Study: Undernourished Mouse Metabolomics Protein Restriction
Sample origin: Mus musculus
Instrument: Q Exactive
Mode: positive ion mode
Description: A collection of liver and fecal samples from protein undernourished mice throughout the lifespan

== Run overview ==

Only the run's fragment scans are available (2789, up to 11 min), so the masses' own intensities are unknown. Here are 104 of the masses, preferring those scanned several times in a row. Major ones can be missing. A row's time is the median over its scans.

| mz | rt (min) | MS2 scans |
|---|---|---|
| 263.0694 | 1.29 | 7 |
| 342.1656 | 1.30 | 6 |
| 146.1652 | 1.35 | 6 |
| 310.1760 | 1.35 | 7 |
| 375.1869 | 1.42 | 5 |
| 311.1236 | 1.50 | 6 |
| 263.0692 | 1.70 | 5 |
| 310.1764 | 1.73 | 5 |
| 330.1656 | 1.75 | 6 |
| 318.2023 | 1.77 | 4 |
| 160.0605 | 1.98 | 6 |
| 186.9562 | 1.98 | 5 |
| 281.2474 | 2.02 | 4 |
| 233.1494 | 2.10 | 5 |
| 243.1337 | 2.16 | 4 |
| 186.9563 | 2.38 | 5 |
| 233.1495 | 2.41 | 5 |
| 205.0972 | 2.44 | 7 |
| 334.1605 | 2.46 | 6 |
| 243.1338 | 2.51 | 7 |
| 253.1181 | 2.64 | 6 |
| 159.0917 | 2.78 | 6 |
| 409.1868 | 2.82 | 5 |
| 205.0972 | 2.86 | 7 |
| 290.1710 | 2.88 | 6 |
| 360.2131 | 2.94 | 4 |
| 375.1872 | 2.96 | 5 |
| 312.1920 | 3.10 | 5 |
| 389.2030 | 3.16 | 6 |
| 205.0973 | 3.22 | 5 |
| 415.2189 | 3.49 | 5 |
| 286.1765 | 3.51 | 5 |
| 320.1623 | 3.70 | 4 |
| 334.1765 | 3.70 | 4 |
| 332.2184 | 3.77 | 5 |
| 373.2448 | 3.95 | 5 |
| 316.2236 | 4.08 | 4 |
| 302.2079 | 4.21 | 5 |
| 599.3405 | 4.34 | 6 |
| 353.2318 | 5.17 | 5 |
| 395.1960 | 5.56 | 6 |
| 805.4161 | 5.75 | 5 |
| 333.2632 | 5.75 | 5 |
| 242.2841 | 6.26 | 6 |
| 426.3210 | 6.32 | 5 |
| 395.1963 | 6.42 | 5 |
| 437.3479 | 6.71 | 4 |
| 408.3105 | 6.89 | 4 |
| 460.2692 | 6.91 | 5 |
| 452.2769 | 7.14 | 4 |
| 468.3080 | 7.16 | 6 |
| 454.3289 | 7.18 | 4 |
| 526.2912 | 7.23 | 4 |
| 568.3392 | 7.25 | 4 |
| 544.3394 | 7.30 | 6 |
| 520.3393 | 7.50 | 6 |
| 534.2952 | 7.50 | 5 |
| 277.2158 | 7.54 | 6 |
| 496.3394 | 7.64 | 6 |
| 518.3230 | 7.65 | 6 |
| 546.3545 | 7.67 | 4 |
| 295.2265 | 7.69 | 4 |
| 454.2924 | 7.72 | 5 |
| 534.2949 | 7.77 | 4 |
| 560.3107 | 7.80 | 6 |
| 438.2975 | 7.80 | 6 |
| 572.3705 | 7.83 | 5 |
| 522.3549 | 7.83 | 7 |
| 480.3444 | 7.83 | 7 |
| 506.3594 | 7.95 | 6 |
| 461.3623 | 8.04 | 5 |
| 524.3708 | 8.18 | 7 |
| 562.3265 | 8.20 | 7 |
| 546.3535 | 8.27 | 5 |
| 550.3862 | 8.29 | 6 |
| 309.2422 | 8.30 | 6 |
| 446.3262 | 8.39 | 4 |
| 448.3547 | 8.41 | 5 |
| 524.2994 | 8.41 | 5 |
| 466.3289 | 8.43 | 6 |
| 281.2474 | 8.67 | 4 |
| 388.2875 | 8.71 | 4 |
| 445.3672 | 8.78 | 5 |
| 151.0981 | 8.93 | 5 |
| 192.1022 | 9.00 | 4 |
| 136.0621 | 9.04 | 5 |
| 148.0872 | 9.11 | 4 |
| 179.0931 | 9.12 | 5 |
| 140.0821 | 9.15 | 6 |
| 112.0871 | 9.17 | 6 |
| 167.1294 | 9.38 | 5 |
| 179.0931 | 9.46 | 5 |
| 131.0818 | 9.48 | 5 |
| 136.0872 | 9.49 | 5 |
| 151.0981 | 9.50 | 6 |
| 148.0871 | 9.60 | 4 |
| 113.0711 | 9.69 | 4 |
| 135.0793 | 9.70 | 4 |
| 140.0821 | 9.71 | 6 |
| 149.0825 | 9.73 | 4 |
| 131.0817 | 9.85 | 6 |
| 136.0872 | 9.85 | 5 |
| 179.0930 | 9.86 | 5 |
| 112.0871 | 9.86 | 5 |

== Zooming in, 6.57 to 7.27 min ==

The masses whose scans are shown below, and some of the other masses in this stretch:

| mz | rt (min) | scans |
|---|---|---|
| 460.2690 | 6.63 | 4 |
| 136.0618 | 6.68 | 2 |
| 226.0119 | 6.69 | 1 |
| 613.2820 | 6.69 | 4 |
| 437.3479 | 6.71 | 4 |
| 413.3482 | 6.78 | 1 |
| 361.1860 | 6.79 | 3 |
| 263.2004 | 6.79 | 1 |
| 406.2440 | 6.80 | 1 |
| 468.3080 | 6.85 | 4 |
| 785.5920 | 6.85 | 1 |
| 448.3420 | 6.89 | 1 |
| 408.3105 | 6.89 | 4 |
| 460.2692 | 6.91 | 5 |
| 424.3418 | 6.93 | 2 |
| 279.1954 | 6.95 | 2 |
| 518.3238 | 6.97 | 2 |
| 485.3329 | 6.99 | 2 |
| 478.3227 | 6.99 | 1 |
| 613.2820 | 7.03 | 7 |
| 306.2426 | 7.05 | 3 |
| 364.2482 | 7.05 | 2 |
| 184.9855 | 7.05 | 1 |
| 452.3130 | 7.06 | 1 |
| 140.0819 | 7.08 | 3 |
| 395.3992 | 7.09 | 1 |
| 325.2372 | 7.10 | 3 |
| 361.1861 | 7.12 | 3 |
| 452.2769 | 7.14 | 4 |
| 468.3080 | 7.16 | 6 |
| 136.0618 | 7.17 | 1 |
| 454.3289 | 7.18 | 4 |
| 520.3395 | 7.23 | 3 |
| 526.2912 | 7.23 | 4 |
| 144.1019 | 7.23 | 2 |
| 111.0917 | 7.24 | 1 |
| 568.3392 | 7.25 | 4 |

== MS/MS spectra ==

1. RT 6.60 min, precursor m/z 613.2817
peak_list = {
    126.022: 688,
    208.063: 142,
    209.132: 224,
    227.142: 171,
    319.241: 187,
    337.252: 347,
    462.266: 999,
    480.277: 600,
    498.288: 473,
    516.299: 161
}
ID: The ion is C26H49N2O10S2+. Likely class: Steroids and steroid derivatives.
Assigned peaks: m/z 516.299 C26H46NO7S+ (loss of H3NO3S); m/z 227.142 C16H19O+; m/z 208.063 C7H14NO4S+; m/z 126.022 C2H8NO3S+

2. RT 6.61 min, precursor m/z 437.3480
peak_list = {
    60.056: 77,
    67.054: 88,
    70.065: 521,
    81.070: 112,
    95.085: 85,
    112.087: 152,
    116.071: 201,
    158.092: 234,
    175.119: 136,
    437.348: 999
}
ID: Likely formula C24H44N4O3 ([M+H]+, ion C24H45N4O3+). Likely class: Carboxylic acids and derivatives.
Assigned peaks: m/z 437.348 C24H45N4O3+ (precursor); m/z 175.119 C6H15N4O2+; m/z 158.092 C6H12N3O2+; m/z 116.071 C5H10NO2+; m/z 112.087 C5H10N3+; m/z 95.085 C7H11+; m/z 81.070 C6H9+; m/z 70.065 C4H8N+; m/z 67.054 C5H7+

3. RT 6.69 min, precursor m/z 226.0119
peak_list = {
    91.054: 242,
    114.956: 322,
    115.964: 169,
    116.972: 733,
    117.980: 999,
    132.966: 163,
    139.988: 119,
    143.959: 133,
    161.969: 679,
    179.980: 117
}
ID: Reads as inorganic or metal-containing ion.

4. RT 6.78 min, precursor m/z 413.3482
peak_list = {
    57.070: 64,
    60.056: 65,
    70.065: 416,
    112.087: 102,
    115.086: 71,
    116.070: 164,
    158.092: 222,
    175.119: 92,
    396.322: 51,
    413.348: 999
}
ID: C22H44N4O3, seen as [M+H]+. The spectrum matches C16:0 N-Acyl Arginine, CCCCCCCCCCCCCCCC(=O)NC(CCCN=C(N)N)C(=O)O (MSI level 2). Chain, branch and double-bond positions are not determined.
Assigned peaks: m/z 413.348 C22H45N4O3+ (precursor); m/z 396.322 C22H42N3O3+ (loss of NH3); m/z 175.119 C6H15N4O2+; m/z 158.092 C6H12N3O2+; m/z 116.070 C5H10NO2+; m/z 115.086 C5H11N2O+; m/z 112.087 C5H10N3+; m/z 70.065 C4H8N+; m/z 57.070 C4H9+

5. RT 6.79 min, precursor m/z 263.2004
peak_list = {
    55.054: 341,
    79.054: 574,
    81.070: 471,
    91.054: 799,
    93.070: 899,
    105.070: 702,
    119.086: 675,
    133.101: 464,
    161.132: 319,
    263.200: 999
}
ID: The ion is C17H27O2+.
Assigned peaks: m/z 263.200 C17H27O2+ (precursor); m/z 161.132 C12H17+ (loss of C5H10O2); m/z 133.101 C10H13+ (loss of C7H14O2); m/z 119.086 C9H11+ (loss of C8H16O2); m/z 105.070 C8H9+ (loss of C9H18O2); m/z 93.070 C7H9+ (loss of C10H18O2); m/z 91.054 C7H7+ (loss of C10H20O2); m/z 81.070 C6H9+ (loss of C11H18O2); m/z 79.054 C6H7+ (loss of C11H20O2); m/z 55.054 C4H7+

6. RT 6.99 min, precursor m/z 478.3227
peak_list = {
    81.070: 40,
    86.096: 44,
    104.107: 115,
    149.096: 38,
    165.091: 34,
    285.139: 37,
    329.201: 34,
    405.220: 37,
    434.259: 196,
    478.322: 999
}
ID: Fragments with one fitting formula: 104.107 C5H14NO+, 86.096 C5H12N+, 81.070 C6H9+. Commonly read as 104.107 (choline), though other structures fit.

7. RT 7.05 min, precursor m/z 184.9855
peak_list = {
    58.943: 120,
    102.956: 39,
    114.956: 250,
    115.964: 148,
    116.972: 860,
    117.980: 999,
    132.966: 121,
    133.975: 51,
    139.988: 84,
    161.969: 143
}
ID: Reads as inorganic or metal-containing ion.

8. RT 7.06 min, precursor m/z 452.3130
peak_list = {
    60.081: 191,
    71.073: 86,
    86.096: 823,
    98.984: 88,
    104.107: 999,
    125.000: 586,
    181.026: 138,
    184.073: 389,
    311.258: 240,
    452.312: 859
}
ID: Likely formula C22H46NO6P ([M+H]+, ion C22H47NO6P+). Likely class: Glycerophospholipids.
Assigned peaks: m/z 452.312 C22H47NO6P+ (precursor); m/z 311.258 C19H35O3+; m/z 184.073 C5H15NO4P+; m/z 181.026 C5H10O5P+; m/z 125.000 C2H6O4P+; m/z 104.107 C5H14NO+; m/z 98.984 H4O4P+; m/z 86.096 C5H12N+; m/z 60.081 C3H10N+

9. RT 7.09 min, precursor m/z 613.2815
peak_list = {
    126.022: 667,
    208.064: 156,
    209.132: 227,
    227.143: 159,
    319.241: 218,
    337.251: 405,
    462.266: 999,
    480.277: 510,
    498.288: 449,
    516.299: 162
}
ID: Tentatively 3-Sulfocholyltaurine, CC(CCC(=O)NCCS(=O)(=O)O)C1CCC2C3C(O)CC4CC(OS(=O)(=O)O)CCC4(C)C3CC(O)C12C or a related isomer (C26H45NO10S2, [M+NH4]+). Likely class: Steroids and steroid derivatives.
Assigned peaks: m/z 516.299 C26H46NO7S+ (loss of H3NO3S); m/z 227.143 C16H19O+; m/z 208.064 C7H14NO4S+; m/z 126.022 C2H8NO3S+
Candidates for C26H45NO10S2 [M+NH4]+, with the chance of each: 3-Sulfocholyltaurine, CC(CCC(=O)NCCS(=O)(=O)O)C1CCC2C3C(O)CC4CC(OS(=O)(=O)O)CCC4(C)C3CC(O)C12C, p=26%; CC(CCC(=O)NCCS(=O)(=O)O)C1CCC2C3C(OS(=O)(=O)O)CC4CC(O)CCC4(C)C3CC(O)C12C, p=16%; other, p=58%

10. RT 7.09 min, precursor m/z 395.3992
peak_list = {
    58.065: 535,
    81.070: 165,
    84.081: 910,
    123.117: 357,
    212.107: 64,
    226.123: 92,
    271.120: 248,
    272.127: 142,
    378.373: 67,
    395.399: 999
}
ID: Likely N-(2,2,6,6-tetramethylpiperidin-4-yl)hexadecanamide, CCCCCCCCCCCCCCCC(=O)NC1CC(C)(C)NC(C)(C)C1 or a close isomer (C25H50N2O, [M+H]+).
Assigned peaks: m/z 395.399 C25H51N2O+ (precursor); m/z 378.373 C25H48NO+ (loss of NH3); m/z 123.117 C9H15+; m/z 84.081 C5H10N+; m/z 81.070 C6H9+; m/z 58.065 C3H8N+

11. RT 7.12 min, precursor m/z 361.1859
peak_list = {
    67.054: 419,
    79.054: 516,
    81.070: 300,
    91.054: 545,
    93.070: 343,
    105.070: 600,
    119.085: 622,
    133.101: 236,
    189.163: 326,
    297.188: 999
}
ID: Fragments with one fitting formula: 133.101 C10H13+, 119.085 C9H11+, 105.070 C8H9+, 93.070 C7H9+, 91.054 C7H7+, 81.070 C6H9+, 79.054 C6H7+, 67.054 C5H7+. Commonly read as 91.054 (benzyl or tropylium), though other structures fit. Candidate ion formulas, none certain: C18H33O3S2+ 0.31.

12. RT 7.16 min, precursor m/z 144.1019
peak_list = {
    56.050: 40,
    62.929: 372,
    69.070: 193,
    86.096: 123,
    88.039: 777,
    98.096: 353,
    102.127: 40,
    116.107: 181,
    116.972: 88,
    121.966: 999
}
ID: Ion formula probably C7H14NO2+.
Assigned peaks: m/z 116.107 C6H14NO+ (loss of CO); m/z 98.096 C6H12N+ (loss of CH2O2); m/z 88.039 C3H6NO2+ (loss of C4H8); m/z 86.096 C5H12N+ (loss of C2H2O2); m/z 69.070 C5H9+ (loss of C2H5NO2); m/z 56.050 C3H6N+ (loss of C4H8O2)

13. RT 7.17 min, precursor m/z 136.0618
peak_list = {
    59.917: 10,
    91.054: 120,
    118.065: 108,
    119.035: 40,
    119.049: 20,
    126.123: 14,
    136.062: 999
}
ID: The ion is C5H6N5+.

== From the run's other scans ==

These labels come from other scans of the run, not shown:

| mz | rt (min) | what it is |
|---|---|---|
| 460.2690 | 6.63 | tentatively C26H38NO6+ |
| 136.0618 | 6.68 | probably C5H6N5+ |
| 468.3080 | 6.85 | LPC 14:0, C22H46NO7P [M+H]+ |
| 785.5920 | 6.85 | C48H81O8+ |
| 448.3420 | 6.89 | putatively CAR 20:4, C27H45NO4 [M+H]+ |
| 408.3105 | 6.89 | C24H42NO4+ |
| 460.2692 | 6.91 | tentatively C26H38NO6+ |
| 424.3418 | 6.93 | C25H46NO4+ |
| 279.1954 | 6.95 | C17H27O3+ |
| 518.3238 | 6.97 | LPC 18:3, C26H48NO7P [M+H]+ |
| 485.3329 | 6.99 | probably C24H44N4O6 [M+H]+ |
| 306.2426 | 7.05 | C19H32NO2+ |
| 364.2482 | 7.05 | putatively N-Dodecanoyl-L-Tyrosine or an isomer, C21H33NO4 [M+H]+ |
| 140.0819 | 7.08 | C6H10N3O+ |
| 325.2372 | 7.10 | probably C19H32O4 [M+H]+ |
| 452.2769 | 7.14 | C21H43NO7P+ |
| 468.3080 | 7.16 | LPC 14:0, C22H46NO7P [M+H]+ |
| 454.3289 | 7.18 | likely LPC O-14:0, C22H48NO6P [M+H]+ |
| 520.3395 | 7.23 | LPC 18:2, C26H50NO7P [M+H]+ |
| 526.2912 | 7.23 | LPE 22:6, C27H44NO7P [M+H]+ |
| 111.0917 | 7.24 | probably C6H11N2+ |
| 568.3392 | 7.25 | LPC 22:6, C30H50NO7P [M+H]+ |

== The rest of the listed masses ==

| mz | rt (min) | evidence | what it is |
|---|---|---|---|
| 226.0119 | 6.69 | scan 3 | probably an inorganic or metal-containing ion |
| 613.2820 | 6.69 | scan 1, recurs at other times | C26H49N2O10S2+ (perhaps background, or a peak's tail) |
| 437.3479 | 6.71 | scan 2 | probably C24H44N4O3 [M+H]+ |
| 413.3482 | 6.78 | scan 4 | putatively C16:0 N-Acyl Arginine or an isomer, C22H44N4O3 [M+H]+ |
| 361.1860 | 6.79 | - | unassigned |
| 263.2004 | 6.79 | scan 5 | C17H27O2+ |
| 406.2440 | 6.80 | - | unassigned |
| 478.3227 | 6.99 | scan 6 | unassigned |
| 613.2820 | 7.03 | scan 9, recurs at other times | tentatively 3-Sulfocholyltaurine or an isomer, C26H45NO10S2 [M+NH4]+ (perhaps background, or a peak's tail) |
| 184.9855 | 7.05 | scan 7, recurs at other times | probably an inorganic or metal-containing ion (perhaps background, or a peak's tail) |
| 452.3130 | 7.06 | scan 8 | probably C22H46NO6P [M+H]+ |
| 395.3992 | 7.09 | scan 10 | likely N-(2,2,6,6-tetramethylpiperidin-4-yl)hexadecanamide or an isomer, C25H50N2O [M+H]+, usually a lab contaminant |
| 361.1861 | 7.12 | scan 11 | unassigned |
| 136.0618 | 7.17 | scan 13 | probably C5H6N5+ |
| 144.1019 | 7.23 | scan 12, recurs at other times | tentatively C7H14NO2+ (perhaps background, or a peak's tail) |